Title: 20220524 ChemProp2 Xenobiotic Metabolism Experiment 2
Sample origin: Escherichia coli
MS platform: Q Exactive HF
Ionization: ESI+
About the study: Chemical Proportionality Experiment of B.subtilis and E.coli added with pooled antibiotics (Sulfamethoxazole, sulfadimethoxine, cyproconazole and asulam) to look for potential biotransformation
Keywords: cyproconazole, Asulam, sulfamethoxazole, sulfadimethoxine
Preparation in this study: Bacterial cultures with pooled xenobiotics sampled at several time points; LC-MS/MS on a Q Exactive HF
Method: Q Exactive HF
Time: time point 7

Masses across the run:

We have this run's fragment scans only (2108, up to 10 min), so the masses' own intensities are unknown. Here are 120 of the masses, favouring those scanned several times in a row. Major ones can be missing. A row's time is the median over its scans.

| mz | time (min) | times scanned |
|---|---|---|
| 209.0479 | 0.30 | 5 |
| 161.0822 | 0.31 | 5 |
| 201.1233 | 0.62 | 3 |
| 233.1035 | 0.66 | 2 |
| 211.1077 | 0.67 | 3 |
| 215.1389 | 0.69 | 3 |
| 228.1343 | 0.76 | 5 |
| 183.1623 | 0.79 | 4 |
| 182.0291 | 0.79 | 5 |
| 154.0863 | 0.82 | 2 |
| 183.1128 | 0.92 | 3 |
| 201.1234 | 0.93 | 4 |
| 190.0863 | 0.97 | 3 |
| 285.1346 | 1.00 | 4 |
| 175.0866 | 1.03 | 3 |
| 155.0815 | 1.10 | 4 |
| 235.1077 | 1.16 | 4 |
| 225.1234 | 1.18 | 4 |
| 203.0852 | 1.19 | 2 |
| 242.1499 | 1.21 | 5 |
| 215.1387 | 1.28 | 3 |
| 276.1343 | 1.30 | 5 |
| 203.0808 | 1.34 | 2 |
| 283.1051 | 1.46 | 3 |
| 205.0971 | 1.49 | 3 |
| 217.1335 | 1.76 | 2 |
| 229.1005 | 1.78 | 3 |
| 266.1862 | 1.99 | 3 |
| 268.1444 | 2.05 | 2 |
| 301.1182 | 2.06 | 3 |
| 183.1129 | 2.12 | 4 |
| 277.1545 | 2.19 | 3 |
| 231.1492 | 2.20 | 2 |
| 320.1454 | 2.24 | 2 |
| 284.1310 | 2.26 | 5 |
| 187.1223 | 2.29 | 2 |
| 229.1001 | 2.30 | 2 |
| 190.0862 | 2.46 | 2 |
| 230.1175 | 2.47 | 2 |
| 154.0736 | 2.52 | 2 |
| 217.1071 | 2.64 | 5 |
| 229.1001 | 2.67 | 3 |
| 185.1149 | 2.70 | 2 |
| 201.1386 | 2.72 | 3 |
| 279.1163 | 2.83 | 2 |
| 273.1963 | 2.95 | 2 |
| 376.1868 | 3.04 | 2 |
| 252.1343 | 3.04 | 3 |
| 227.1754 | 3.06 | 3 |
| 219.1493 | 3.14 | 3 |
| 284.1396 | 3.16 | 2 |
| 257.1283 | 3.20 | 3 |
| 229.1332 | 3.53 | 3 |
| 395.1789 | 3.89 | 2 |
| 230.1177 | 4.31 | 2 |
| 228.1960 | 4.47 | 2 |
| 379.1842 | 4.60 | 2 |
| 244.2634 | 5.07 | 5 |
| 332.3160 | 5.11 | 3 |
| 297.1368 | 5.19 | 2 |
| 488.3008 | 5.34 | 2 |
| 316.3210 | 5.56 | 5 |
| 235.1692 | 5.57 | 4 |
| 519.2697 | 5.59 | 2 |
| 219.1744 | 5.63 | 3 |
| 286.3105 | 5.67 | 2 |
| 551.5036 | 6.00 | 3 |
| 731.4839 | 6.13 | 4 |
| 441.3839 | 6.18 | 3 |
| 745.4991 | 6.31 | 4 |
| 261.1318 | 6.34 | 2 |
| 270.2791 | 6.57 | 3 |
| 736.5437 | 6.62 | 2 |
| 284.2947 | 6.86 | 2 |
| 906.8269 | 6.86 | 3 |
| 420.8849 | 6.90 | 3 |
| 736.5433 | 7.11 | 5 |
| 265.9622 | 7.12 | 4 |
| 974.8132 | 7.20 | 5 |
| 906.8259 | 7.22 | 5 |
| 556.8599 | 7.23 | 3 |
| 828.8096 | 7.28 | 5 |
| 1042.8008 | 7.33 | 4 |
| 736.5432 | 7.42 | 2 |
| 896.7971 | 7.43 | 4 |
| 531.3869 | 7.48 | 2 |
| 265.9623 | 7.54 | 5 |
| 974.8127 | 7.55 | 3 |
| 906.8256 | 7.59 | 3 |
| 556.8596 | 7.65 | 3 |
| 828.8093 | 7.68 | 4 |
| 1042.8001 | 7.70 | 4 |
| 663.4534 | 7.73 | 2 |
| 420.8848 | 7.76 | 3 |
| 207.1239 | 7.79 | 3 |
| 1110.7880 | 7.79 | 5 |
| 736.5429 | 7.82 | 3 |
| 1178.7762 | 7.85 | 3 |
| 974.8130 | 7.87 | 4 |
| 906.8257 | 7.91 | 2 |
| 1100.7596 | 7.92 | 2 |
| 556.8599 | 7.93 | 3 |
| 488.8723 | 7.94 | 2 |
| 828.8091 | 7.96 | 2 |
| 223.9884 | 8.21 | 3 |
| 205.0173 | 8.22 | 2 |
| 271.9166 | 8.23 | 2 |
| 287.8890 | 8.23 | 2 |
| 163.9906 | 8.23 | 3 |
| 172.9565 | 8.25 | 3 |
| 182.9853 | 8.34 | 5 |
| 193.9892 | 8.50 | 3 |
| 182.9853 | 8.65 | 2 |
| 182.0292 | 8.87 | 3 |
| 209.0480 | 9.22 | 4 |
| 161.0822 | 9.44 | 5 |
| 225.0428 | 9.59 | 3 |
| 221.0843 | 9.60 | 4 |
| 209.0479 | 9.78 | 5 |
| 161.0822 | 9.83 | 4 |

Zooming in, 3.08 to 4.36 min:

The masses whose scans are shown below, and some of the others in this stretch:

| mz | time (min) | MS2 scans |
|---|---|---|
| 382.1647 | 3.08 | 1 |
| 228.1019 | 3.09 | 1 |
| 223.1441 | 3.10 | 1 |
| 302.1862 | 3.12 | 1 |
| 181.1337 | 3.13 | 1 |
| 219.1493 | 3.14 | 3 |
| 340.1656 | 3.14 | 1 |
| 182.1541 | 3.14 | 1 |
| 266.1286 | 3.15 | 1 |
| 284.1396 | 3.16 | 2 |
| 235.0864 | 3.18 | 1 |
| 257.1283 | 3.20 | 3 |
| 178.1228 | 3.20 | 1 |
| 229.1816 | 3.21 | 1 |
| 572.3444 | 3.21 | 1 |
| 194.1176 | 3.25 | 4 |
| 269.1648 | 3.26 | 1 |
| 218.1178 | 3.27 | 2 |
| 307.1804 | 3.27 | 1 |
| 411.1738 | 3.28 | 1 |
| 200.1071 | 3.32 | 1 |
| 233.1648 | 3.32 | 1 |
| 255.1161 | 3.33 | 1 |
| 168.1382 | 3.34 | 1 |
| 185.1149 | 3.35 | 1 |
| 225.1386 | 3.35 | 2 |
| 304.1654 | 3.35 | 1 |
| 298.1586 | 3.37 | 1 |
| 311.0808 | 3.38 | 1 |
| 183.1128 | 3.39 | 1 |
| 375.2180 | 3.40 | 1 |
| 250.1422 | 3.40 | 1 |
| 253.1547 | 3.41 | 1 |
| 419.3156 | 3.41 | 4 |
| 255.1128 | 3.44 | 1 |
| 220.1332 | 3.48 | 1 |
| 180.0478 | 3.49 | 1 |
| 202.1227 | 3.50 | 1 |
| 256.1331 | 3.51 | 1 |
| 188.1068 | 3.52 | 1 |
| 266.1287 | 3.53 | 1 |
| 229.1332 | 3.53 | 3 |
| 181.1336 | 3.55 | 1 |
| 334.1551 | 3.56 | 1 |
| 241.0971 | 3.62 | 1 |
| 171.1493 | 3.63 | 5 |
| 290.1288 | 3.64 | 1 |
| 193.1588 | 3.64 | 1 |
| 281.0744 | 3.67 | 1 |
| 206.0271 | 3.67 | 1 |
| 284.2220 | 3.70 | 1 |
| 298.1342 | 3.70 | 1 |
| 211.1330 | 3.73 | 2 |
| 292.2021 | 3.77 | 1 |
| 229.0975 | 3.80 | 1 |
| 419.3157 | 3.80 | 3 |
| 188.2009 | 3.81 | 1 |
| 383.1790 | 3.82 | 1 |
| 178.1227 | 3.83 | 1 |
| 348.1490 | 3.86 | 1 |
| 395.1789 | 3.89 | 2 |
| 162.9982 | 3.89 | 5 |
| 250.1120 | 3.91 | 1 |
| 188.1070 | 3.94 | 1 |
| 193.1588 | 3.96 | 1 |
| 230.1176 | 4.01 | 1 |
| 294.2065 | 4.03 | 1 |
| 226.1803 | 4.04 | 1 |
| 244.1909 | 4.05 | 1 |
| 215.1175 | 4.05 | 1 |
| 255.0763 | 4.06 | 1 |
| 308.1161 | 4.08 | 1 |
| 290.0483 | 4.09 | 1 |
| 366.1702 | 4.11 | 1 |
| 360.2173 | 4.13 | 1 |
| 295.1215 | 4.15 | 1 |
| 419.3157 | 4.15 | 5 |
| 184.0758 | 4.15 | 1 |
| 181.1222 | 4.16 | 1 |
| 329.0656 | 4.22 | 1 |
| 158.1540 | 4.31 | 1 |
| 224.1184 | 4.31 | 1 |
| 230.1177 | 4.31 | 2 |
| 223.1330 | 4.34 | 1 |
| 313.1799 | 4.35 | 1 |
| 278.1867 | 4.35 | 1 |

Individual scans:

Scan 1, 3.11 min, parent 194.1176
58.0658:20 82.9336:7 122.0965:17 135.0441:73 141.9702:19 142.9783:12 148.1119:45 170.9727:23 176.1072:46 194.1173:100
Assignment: C11H16NO2+; most likely C11H15NO2 as [M+H]+. No structure assigned.
Peak assignments: 58.0658 C3H8N+ (C8H8O2 lost); 122.0965 C8H12N+ (C3H4O2 lost); 135.0441 C8H7O2+ (C3H9N lost); 148.1119 C10H14N+ (CH2O2 lost); 176.1072 C11H14NO+ (H2O lost); 194.1173 C11H16NO2+ precursor
Structure candidates for C11H15NO2 [M+H]+, most likely first: 2-phenyl-2-(propylamino)acetic acid, CCCNC(C(=O)O)c1ccccc1 (20%); other (80%)

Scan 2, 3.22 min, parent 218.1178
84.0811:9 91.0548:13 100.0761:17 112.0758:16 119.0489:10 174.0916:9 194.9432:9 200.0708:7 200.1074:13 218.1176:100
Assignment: Ion formula C13H16NO2+; adduct and structure open.
Peak assignments: 84.0811 C5H10N+ (C8H6O2 lost); 91.0548 C7H7+ (C6H9NO2 lost); 100.0761 C5H10NO+ (C8H6O lost); 112.0758 C6H10NO+ (C7H6O lost); 119.0489 C8H7O+ (C5H9NO lost); 174.0916 C11H12NO+ (C2H4O lost); 200.1074 C13H14NO+ (H2O lost); 218.1176 C13H16NO2+ precursor

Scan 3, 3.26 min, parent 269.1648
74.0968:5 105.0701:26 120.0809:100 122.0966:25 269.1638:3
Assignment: C17H21N2O+; most likely C17H20N2O as [M+H]+. No structure assigned.
Peak assignments: 74.0968 C4H12N+ (C13H9NO lost); 105.0701 C8H9+ (C9H12N2O lost); 120.0809 C8H10N+ (C9H11NO lost); 122.0966 C8H12N+ (C9H9NO lost); 269.1638 C17H21N2O+ precursor
Structure candidates for C17H20N2O [M+H]+, most likely first: 2-amino-3-phenyl-N-(2-phenylethyl)propanamide, NC(Cc1ccccc1)C(=O)NCCc1ccccc1 (in silico) (14%); other (86%)

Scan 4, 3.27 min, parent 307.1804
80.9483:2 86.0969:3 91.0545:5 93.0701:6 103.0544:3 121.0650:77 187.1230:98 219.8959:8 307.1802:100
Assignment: Ion formula C20H23N2O+; adduct and structure open.
Peak assignments: 91.0545 C7H7+; 93.0701 C7H9+; 121.0650 C8H9O+ (C12H14N2 lost); 187.1230 C12H15N2+ (C8H8O lost); 307.1802 C20H23N2O+ precursor

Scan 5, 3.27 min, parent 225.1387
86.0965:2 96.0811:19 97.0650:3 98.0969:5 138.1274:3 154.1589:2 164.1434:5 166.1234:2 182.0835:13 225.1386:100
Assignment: C15H17N2+; most likely C15H16N2 as [M+H]+. No structure assigned.
Peak assignments: 86.0965 C5H12N+ (C10H5N lost); 96.0811 C6H10N+ (C9H7N lost); 98.0969 C6H12N+ (C9H5N lost); 182.0835 C12H10N2+•; 225.1386 C15H17N2+ precursor
Structure candidates for C15H16N2 [M+H]+, most likely first: 1-(2-methylpropyl)-9H-pyrido[3,4-b]indole, CC(C)Cc1nccc2c1[nH]c1ccccc12 (34%); 1-butyl-9H-pyrido[3,4-b]indole, CCCCc1nccc2c1[nH]c1ccccc12 (23%); Marinoquinoline B, CC(C)Cc1nc2ccccc2c2cc[nH]c12 (13%); other (30%)

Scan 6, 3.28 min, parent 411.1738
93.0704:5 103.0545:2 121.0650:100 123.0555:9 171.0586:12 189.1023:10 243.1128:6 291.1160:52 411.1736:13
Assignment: Ion formula probably C23H27N2O3S+.
Peak assignments: 93.0704 C7H9+; 121.0650 C8H9O+; 123.0555 C6H7N2O+; 171.0586 C7H11N2OS+; 189.1023 C11H13N2O+; 243.1128 C14H15N2O2+ (C9H12OS lost); 291.1160 C15H19N2O2S+ (C8H8O lost); 411.1736 C23H27N2O3S+ precursor
Structure candidates for C23H27N2O3S [M]+, most likely first: CSCCC(=O)c1n(CCc2ccc(O)cc2)cc[n+]1CCc1ccc(O)cc1 (in silico) (14%); other (86%)

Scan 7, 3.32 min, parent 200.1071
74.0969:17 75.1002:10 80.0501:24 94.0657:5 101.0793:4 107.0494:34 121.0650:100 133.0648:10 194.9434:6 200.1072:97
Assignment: Ion formula C13H14NO+; adduct and structure open.
Peak assignments: 80.0501 C5H6N+ (C8H8O lost); 94.0657 C6H8N+ (C7H6O lost); 107.0494 C7H7O+ (C6H7N lost); 121.0650 C8H9O+ (C5H5N lost); 133.0648 C9H9O+ (C4H5N lost); 200.1072 C13H14NO+ precursor

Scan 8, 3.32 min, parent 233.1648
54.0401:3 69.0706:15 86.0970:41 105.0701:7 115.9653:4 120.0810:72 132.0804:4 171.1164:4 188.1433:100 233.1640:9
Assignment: Ion formula C14H21N2O+; adduct and structure open. Class: Carboxylic acids and derivatives.
Peak assignments: 69.0706 C5H9+ (C9H12N2O lost); 86.0970 C5H12N+ (C9H9NO lost); 105.0701 C8H9+ (C6H12N2O lost); 120.0810 C8H10N+ (C6H11NO lost); 132.0804 C9H10N+ (C5H11NO lost); 188.1433 C13H18N+ (CH3NO lost); 233.1640 C14H21N2O+ precursor

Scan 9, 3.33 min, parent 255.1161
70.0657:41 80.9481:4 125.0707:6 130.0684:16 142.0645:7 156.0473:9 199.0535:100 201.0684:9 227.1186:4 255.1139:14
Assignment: Ion formula C12H19N2O2S+; adduct and structure open. Class: Carboxylic acids and derivatives.
Peak assignments: 70.0657 C4H8N+ (C8H11NO2S lost); 125.0707 C6H9N2O+ (C6H10OS lost); 130.0684 C6H12NS+ (C6H7NO2 lost); 142.0645 C10H8N+; 156.0473 C7H10NOS+ (C5H9NO lost); 199.0535 C8H11N2O2S+ (C4H8 lost); 255.1139 C12H19N2O2S+ precursor

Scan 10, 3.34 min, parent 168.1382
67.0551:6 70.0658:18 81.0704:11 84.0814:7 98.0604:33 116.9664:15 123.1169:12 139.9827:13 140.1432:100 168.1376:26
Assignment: Ion formula C10H18NO+; adduct and structure open.
Peak assignments: 67.0551 C5H7+ (C5H11NO lost); 70.0658 C4H8N+ (C6H10O lost); 81.0704 C6H9+ (C4H9NO lost); 84.0814 C5H10N+ (C5H8O lost); 98.0604 C5H8NO+ (C5H10 lost); 123.1169 C9H15+ (CH3NO lost); 140.1432 C9H18N+ (CO lost); 168.1376 C10H18NO+ precursor

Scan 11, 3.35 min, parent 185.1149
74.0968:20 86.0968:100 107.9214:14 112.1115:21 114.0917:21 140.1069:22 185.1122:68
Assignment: Low-mass fragments fit 140.1069 C8H14NO+, 114.0917 C6H12NO+, 74.0968 C4H12N+. No formula scored well. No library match.

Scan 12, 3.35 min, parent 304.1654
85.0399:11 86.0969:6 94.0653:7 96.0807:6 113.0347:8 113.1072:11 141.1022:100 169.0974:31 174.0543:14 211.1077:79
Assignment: C16H22N3O3+; most likely C16H21N3O3 as [M+H]+. No structure assigned.
Peak assignments: 85.0399 C3H5N2O+; 86.0969 C5H12N+; 94.0653 C6H8N+; 96.0807 C6H10N+; 113.0347 C4H5N2O2+ (C12H17NO lost); 113.1072 C6H13N2+ (C10H9NO3 lost); 141.1022 C7H13N2O+ (C9H9NO2 lost); 169.0974 C8H13N2O2+ (C8H9NO lost); 174.0543 C10H8NO2+ (C6H14N2O lost); 211.1077 C10H15N2O3+ (C6H7N lost)
Structure candidates for C16H21N3O3 [M+H]+, most likely first: CC(C)CC1NC(=O)C(CC(=O)Nc2ccccc2)NC1=O (in silico) (16%); other (84%)

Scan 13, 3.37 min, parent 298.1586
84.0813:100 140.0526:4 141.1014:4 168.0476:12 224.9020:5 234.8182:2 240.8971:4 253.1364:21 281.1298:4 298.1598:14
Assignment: Neutral losses: CH3NO to 253.1364. Formula candidates: C14H24N3O2S+, score 0.65; C22H20N+, score 0.35. If right, neutral C14H23N3O2S, [M+H]+. If C14H24N3O2S+: peaks explained: 253.1364 C13H21N2OS+, 168.0476 C8H10NOS+, 140.0526 C7H10NS+, 84.0813 C5H10N+. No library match.

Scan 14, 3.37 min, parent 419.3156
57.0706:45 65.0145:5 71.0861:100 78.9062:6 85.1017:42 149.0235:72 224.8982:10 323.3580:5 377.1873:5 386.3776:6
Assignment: C26H43O4+; most likely C26H42O4 as [M+H]+. No structure assigned. Class: Benzene and substituted derivatives.
Peak assignments: 57.0706 C4H9+; 71.0861 C5H11+; 85.1017 C6H13+; 149.0235 C8H5O3+

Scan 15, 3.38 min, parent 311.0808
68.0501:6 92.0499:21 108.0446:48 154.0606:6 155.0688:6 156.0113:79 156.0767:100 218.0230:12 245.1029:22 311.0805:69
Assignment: Neutral formula C12H14N4O4S ([M+H]+); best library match Sulfadimethoxine, SMILES COc1cc(NS(=O)(=O)c2ccc(N)cc2)nc(OC)n1. The isomer Sulfadoxine (COc1ncnc(NS(=O)(=O)c2ccc(N)cc2)c1OC) fits about as well. Compound class: Benzene and substituted derivatives.
Peak assignments: 68.0501 C4H6N+; 92.0499 C6H6N+; 108.0446 C6H6NO+; 154.0606 C6H8N3O2+ (C6H7NO2S lost); 156.0113 C6H6NO2S+ (C6H9N3O2 lost); 156.0767 C6H10N3O2+ (C6H5NO2S lost); 218.0230 C6H8N3O4S+ (C6H7N lost); 245.1029 C12H13N4O2+ (H2O2S lost); 311.0805 C12H15N4O4S+ precursor

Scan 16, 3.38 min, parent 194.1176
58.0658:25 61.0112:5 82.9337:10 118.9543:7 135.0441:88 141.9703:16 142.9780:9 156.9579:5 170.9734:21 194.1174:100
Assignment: Ion formula C11H16NO2+; adduct and structure open. This scan alone may not settle the call.
Peak assignments: 58.0658 C3H8N+ (C8H8O2 lost); 135.0441 C8H7O2+ (C3H9N lost); 194.1174 C11H16NO2+ precursor

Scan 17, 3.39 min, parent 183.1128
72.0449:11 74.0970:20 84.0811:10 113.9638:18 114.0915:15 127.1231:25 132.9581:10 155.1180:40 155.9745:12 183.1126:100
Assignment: Ion formula probably C9H15N2O2+. This spectrum alone may not be enough to confirm it.
Peak assignments: 72.0449 C3H6NO+ (C6H9NO lost); 74.0970 C4H12N+ (C5H3NO2 lost); 84.0811 C5H10N+ (C4H5NO2 lost); 114.0915 C6H12NO+ (C3H3NO lost); 127.1231 C7H15N2+ (C2O2 lost); 155.1180 C8H15N2O+ (CO lost); 183.1126 C9H15N2O2+ precursor
Structure candidates for C9H14N2O2 [M+H]+, most likely first: Cyclo(dehydroala-Leu), C=C1NC(=O)C(CC(C)C)NC1=O (16%); Cyclo-(dehydroAla-Ile), C=C1NC(=O)C(C(C)CC)NC1=O (3%); other (81%)

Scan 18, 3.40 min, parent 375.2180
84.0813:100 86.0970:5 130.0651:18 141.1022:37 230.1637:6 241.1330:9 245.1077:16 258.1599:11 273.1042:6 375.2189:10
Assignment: C23H27N4O+; most likely C23H26N4O as [M+H]+. No structure assigned.
Peak assignments: 84.0813 C5H10N+; 86.0970 C5H12N+; 130.0651 C9H8N+; 141.1022 C7H13N2O+; 241.1330 C15H17N2O+ (C8H10N2 lost); 245.1077 C17H13N2+ (C6H14N2O lost); 258.1599 C15H20N3O+ (C8H7N lost); 375.2189 C23H27N4O+ precursor
Structure candidates for C23H26N4O [M+H]+, most likely first: NCCCCCNC(=O)C(c1c[nH]c2ccccc12)c1c[nH]c2ccccc12 (in silico) (12%); other (88%)

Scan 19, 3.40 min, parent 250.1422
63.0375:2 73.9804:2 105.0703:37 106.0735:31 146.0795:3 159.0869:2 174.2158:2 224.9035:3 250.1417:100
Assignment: Ion formula C17H17N2+; adduct and structure open. What was isolated is the M+1 isotope of that ion.

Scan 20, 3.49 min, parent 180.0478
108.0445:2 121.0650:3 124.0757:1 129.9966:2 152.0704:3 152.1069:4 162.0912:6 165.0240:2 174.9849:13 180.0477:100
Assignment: Ion formula probably C9H10NOS+.

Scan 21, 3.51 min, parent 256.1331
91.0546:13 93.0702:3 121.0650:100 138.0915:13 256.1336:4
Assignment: Tentatively N-[2-(4-hydroxyphenyl)ethyl]-2-phenylacetamide, O=C(Cc1ccccc1)NCCc1ccc(O)cc1 (C16H17NO2, [M+H]+).
Peak assignments: 91.0546 C7H7+ (C9H11NO2 lost); 121.0650 C8H9O+ (C8H9NO lost); 138.0915 C8H12NO+ (C8H6O lost); 256.1336 C16H18NO2+ precursor
Structure candidates for C16H17NO2 [M+H]+, most likely first: N-[2-(4-hydroxyphenyl)ethyl]-2-phenylacetamide, O=C(Cc1ccccc1)NCCc1ccc(O)cc1 (68%); other (32%)

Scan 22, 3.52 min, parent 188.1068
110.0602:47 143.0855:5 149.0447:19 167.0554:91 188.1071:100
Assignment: C12H14NO+; most likely C12H13NO as [M+H]+. No structure assigned.

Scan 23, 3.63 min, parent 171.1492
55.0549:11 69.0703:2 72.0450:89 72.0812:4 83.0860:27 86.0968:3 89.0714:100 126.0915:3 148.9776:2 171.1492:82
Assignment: C9H19N2O+; most likely C9H18N2O as [M+H]+. No structure assigned.
Peak assignments: 55.0549 C4H7+ (C5H12N2O lost); 72.0450 C3H6NO+ (C6H13N lost); 83.0860 C6H11+ (C3H8N2O lost); 89.0714 C3H9N2O+ (C6H10 lost); 171.1492 C9H19N2O+ precursor
Structure candidates for C9H18N2O [M+H]+, most likely first: 3-Cyclohexyl-1,1-dimethylurea, CN(C)C(=O)NC1CCCCC1 (28%); other (72%)

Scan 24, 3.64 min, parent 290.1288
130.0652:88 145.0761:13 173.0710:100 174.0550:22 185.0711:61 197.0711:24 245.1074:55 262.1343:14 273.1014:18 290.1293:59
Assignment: Ion formula C18H16N3O+; adduct and structure open.
Peak assignments: 130.0652 C9H8N+ (C9H8N2O lost); 145.0761 C9H9N2+ (C9H7NO lost); 173.0710 C10H9N2O+ (C8H7N lost); 185.0711 C11H9N2O+ (C7H7N lost); 197.0711 C12H9N2O+ (C6H7N lost); 245.1074 C17H13N2+ (CH3NO lost); 262.1343 C17H16N3+ (CO lost); 290.1293 C18H16N3O+ precursor
Structure candidates for C18H15N3O [M+H]+, most likely first: 2,2-bis(1H-indol-3-yl)acetamide, NC(=O)C(c1c[nH]c2ccccc12)c1c[nH]c2ccccc12 (13%); O=C1CC2c3ccccc3NC2c2[nH]c3ccccc3c2N1 (7%); O=C(NCc1c[nH]c2ccccc12)c1cc2ccccc2[nH]1 (in silico) (5%); 3-(1H-indol-3-ylmethyl)-1,3-dihydro-1,4-benzodiazepin-2-one, O=C1Nc2ccccc2C=NC1Cc1c[nH]c2ccccc12 (4%); other (71%)

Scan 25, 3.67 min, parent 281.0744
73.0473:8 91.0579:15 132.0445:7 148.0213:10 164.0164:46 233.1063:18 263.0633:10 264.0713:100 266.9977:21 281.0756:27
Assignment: C16H13N2OS+; most likely C16H12N2OS as [M+H]+. No structure assigned.
Peak assignments: 132.0445 C8H6NO+ (C8H7NS lost); 148.0213 C8H6NS+ (C8H7NO lost); 164.0164 C8H6NOS+ (C8H7N lost); 263.0633 C16H11N2S+ (H2O lost); 264.0713 C16H12N2S+•; 281.0756 C16H13N2OS+ precursor
Structure candidates for C16H12N2OS [M+H]+, most likely first: 3-(1H-indol-3-ylsulfinyl)-1H-indole, O=S(c1c[nH]c2ccccc12)c1c[nH]c2ccccc12 (34%); 2-(1H-indol-2-ylsulfinyl)-1H-indole, O=S(c1cc2ccccc2[nH]1)c1cc2ccccc2[nH]1 (10%); other (56%)

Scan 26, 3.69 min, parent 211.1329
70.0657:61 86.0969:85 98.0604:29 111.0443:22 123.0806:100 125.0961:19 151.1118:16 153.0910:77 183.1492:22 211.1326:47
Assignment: Neutral losses: C2H4O2 to 151.1118. Low-mass fragments fit 151.1118 C10H15O+, 125.0961 C8H13O+, 123.0806 C8H11O+, 111.0443 C6H7O2+, 86.0969 C5H12N+. Often a marker: 86.0969 (leucine or isoleucine immonium); isomers are possible. No formula scored well. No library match.

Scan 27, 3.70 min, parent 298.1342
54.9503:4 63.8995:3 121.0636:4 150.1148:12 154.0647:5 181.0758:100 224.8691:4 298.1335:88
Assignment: Ion formula probably C20H16N3+.
Peak assignments: 154.0647 C11H8N+ (C9H8N2 lost); 181.0758 C12H9N2+ (C8H7N lost); 298.1335 C20H16N3+ precursor
Structure candidates for C20H15N3 [M+H]+, most likely first: 10-phenyl-7,8-dihydroimidazo[1,2-a][1,10]phenanthroline, c1ccc(-c2cn3c(n2)CCc2ccc4cccnc4c2-3)cc1 (20%); 1-(1H-indol-3-ylmethyl)-9H-pyrido[3,4-b]indole, c1ccc2c(Cc3nccc4c3[nH]c3ccccc34)c[nH]c2c1 (4%); other (76%)

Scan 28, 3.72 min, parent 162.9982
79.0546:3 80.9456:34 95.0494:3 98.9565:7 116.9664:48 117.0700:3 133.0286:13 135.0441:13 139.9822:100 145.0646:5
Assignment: Likely inorganic or metal-containing ion. This scan alone may not settle the call.

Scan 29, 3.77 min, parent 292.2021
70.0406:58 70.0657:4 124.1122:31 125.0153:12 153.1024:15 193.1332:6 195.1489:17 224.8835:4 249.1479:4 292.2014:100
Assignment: Formula candidates: C16H26N3O2+, score 0.88. If right, neutral C16H25N3O2, [M+H]+. If C16H26N3O2+: assigned ions: 195.1489 C11H19N2O+, 193.1332 C11H17N2O+, 153.1024 C8H13N2O+, 124.1122 C8H14N+, 70.0657 C4H8N+. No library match.

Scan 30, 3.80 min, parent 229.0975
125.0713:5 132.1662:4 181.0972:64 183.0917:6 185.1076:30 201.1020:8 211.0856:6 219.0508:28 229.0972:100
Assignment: Ion formula probably C13H13N2O2+.

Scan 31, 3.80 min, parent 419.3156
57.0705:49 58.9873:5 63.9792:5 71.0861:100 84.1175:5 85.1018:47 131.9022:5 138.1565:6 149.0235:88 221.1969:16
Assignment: C26H43O4+; most likely C26H42O4 as [M+H]+. No structure assigned. Class: Benzene and substituted derivatives.
Peak assignments: 57.0705 C4H9+; 71.0861 C5H11+; 85.1018 C6H13+; 149.0235 C8H5O3+

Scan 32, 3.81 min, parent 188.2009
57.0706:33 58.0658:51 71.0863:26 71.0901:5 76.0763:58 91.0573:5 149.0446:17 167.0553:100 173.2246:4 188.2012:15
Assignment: C11H26NO+; most likely C11H25NO as [M+H]+. No structure assigned.
Peak assignments: 57.0706 C4H9+ (C7H17NO lost); 58.0658 C3H8N+ (C8H18O lost); 71.0863 C5H11+ (C6H15NO lost); 76.0763 C3H10NO+ (C8H16 lost); 188.2012 C11H26NO+ precursor
Structure candidates for C11H25NO [M+H]+, most likely first: CCCCC(CC)COCCCN (26%); 3-(octan-3-ylamino)propan-1-ol, CCCCCC(CC)NCCCO (12%); CCCCCC(CC)NCC(C)O (in silico) (9%); other (53%)

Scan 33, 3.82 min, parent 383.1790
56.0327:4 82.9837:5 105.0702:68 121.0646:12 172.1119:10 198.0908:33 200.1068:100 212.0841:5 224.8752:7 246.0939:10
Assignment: Ion formula probably C22H27N2O2S+.
Peak assignments: 105.0702 C8H9+; 121.0646 C8H9O+; 172.1119 C12H14N+; 198.0908 C13H12NO+ (C9H15NOS lost); 200.1068 C13H14NO+ (C9H13NOS lost)

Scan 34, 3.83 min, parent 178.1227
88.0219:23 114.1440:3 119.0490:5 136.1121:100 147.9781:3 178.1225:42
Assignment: C11H16NO+; most likely C11H15NO as [M+H]+. No structure assigned.
Peak assignments: 119.0490 C8H7O+ (C3H9N lost); 136.1121 C9H14N+ (C2H2O lost); 178.1225 C11H16NO+ precursor

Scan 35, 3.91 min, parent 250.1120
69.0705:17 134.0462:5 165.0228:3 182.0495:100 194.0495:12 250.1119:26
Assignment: Tentatively N-(3-methylbut-2-enyl)-2-methylsulfanyl-7H-purin-6-amine, CSc1nc(NCC=C(C)C)c2[nH]cnc2n1 (C11H15N5S, [M+H]+).
Peak assignments: 69.0705 C5H9+ (C6H7N5S lost); 134.0462 C5H4N5+ (C6H12S lost); 182.0495 C6H8N5S+ (C5H8 lost); 194.0495 C7H8N5S+ (C4H8 lost); 250.1119 C11H16N5S+ precursor
Structure candidates for C11H15N5S [M+H]+, most likely first: N-(3-methylbut-2-enyl)-2-methylsulfanyl-7H-purin-6-amine, CSc1nc(NCC=C(C)C)c2[nH]cnc2n1 (62%); other (38%)

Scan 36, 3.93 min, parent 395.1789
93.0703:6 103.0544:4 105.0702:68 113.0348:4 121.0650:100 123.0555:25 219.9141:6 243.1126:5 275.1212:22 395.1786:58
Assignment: Ion formula C23H27N2O2S+; adduct and structure open.
Peak assignments: 93.0703 C7H9+; 105.0702 C8H9+; 121.0650 C8H9O+; 123.0555 C6H7N2O+; 243.1126 C14H15N2O2+ (C9H12S lost); 275.1212 C15H19N2OS+ (C8H8O lost); 395.1786 C23H27N2O2S+ precursor

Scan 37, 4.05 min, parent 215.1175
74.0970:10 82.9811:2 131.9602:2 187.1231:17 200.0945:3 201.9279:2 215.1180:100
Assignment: Ion formula probably C13H15N2O+.
Peak assignments: 187.1231 C12H15N2+ (CO lost); 200.0945 C12H12N2O+•; 215.1180 C13H15N2O+ precursor

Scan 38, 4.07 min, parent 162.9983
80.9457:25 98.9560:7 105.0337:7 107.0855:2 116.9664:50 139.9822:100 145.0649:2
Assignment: Likely inorganic or metal-containing ion.

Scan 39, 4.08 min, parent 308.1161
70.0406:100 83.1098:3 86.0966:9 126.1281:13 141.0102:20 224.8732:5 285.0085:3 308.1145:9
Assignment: C15H19ClN3O2+; most likely C15H18ClN3O2 as [M+H]+. No structure assigned.
Peak assignments: 86.0966 C5H12N+; 126.1281 C8H16N+ (C7H3ClN2O2 lost); 141.0102 C7H6ClO+ (C8H13N3O lost); 308.1145 C15H19ClN3O2+ precursor

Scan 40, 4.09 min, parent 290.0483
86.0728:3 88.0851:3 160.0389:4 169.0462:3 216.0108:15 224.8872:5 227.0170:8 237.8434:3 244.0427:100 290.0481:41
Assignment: C14H12NO4S+; most likely C14H11NO4S as [M+H]+. No structure assigned.
Peak assignments: 216.0108 C11H6NO2S+ (C3H6O2 lost); 227.0170 C13H7O2S+ (CH5NO2 lost); 244.0427 C13H10NO2S+ (CH2O2 lost); 290.0481 C14H12NO4S+ precursor

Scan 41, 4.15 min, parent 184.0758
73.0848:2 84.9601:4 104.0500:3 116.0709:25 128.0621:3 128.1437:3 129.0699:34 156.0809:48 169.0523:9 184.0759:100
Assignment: Ion formula C12H10NO+; adduct and structure open.
Peak assignments: 104.0500 C7H6N+ (C5H4O lost); 129.0699 C10H9+ (C2HNO lost); 156.0809 C11H10N+ (CO lost); 169.0523 C11H7NO+•; 184.0759 C12H10NO+ precursor

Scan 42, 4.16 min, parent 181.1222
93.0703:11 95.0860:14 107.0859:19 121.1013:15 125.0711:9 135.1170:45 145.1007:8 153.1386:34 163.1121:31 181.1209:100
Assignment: Neutral losses: H2O to 163.1121, 2 H2O to 145.1007, CH2O2 to 135.1170, C2H4O2 to 121.1013. Low-mass fragments fit 163.1121 C11H15O+, 135.1170 C10H15+, 125.0711 C6H9N2O+, 121.1013 C9H13+, 107.0859 C8H11+, 95.0860 C7H11+, 93.0703 C7H9+. No formula scored well. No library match.

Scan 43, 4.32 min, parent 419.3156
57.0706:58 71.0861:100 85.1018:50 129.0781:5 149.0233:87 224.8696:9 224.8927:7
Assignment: C26H43O4+; most likely C26H42O4 as [M+H]+. No structure assigned. Class: Benzene and substituted derivatives.
Peak assignments: 57.0706 C4H9+; 71.0861 C5H11+; 85.1018 C6H13+; 149.0233 C8H5O3+

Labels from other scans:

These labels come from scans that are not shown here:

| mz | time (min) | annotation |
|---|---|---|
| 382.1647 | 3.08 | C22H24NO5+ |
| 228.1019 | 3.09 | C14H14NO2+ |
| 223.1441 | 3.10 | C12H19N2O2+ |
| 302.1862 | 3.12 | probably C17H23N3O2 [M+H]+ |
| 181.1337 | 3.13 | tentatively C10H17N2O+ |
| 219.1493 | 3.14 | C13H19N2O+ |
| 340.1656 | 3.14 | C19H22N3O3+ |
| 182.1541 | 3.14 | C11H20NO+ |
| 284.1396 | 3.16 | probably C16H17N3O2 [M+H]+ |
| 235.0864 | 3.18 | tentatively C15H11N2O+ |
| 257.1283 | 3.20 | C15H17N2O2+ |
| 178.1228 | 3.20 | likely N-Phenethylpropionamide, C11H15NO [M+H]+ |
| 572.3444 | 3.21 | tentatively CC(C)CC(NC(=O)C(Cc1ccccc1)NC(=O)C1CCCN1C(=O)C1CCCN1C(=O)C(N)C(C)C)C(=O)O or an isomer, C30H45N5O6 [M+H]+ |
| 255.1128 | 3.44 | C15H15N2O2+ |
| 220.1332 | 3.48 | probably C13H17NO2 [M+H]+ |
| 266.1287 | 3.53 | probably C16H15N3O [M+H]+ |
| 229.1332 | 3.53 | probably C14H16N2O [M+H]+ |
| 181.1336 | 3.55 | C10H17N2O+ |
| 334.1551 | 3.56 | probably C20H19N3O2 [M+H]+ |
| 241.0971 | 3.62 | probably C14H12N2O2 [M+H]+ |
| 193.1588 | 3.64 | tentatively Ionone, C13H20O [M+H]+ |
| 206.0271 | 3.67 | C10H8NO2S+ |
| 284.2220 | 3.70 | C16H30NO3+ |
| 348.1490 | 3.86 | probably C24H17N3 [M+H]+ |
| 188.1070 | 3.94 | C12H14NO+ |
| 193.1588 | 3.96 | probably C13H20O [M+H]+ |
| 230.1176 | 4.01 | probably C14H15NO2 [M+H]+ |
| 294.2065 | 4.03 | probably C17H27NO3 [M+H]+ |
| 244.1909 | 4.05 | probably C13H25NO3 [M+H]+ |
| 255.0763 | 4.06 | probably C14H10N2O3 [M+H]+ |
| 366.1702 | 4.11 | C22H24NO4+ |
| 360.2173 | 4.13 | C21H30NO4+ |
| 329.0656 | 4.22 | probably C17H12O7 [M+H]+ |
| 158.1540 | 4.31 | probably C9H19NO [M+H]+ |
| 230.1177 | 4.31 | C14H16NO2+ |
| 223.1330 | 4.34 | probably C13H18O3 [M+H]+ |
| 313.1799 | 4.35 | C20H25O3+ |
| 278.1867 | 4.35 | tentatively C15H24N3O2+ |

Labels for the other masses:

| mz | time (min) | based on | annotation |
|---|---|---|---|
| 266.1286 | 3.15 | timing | probably [M+H-H2O]+ of the molecule that gives 284.1396 (C16H17N3O2) |
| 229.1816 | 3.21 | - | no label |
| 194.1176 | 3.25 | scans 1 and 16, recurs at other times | probably C11H15NO2 [M+H]+ (perhaps background, or a peak's tail) |
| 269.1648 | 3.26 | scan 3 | probably C17H20N2O [M+H]+ |
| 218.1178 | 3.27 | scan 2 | C13H16NO2+ |
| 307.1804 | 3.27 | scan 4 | C20H23N2O+ |
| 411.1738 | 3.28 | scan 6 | tentatively C23H27N2O3S+ |
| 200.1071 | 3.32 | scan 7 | C13H14NO+ |
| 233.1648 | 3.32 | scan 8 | C14H21N2O+ |
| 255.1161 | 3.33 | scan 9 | C12H19N2O2S+ |
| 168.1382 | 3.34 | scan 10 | C10H18NO+ |
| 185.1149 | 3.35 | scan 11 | no label |
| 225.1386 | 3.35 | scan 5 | probably C15H16N2 [M+H]+ |
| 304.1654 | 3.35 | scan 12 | probably C16H21N3O3 [M+H]+ |
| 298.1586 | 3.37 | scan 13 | no label |
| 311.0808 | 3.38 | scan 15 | putatively Sulfadimethoxine or an isomer, C12H14N4O4S [M+H]+, often an added standard |
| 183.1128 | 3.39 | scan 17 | tentatively C9H15N2O2+ |
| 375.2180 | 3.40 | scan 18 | probably C23H26N4O [M+H]+ |
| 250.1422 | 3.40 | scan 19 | perhaps an isotope peak of C17H17N2+ |
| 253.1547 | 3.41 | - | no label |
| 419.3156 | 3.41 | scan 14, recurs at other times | probably C26H42O4 [M+H]+ (perhaps background, or a peak's tail) |
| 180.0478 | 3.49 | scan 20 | tentatively C9H10NOS+ |
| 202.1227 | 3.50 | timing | probably [M+H-H2O]+ of the molecule that gives 220.1332 (C13H17NO2) |
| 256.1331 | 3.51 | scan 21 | tentatively N-[2-(4-hydroxyphenyl)ethyl]-2-phenylacetamide, C16H17NO2 [M+H]+ |
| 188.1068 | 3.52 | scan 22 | probably C12H13NO [M+H]+ |
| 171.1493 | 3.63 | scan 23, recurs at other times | probably C9H18N2O [M+H]+ (perhaps background, or a peak's tail) |
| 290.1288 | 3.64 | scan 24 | C18H16N3O+ |
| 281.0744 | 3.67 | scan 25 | probably C16H12N2OS [M+H]+ |
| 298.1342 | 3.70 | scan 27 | tentatively C20H16N3+ |
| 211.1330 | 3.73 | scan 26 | no label |
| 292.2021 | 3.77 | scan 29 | no label |
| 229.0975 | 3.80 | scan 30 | tentatively C13H13N2O2+ |
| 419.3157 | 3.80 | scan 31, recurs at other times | probably C26H42O4 [M+H]+ (perhaps background, or a peak's tail) |
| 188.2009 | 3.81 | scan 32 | probably C11H25NO [M+H]+ |
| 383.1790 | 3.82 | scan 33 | tentatively C22H27N2O2S+ |
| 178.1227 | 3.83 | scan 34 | probably C11H15NO [M+H]+ |
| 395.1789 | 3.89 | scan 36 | C23H27N2O2S+ |
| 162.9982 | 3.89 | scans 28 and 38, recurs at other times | probably an inorganic or metal-containing ion (perhaps background, or a peak's tail) |
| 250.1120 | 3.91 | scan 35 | tentatively N-(3-methylbut-2-enyl)-2-methylsulfanyl-7H-purin-6-amine, C11H15N5S [M+H]+ |
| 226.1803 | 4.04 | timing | probably [M+H-H2O]+ of the molecule that gives 244.1909 (C13H25NO3) |
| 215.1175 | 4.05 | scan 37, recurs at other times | tentatively C13H15N2O+ (perhaps background, or a peak's tail) |
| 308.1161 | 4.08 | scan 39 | probably C15H18ClN3O2 [M+H]+ |
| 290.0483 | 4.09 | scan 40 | probably C14H11NO4S [M+H]+ |
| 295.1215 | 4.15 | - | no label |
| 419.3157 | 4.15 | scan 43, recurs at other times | probably C26H42O4 [M+H]+ (perhaps background, or a peak's tail) |
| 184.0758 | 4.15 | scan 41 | C12H10NO+ |
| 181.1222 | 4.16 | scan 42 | no label |
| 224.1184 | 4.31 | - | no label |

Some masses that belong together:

- At 3.16 min, 2 masses probably come from one molecule, C16H17N3O2: 284.1396 [M+H]+ and 266.1286 [M+H-H2O]+.
- At 3.48 min, 2 masses probably come from one molecule, C13H17NO2: 220.1332 [M+H]+ and 202.1227 [M+H-H2O]+.
- At 4.05 min, 2 masses probably come from one molecule, C13H25NO3: 244.1909 [M+H]+ and 226.1803 [M+H-H2O]+.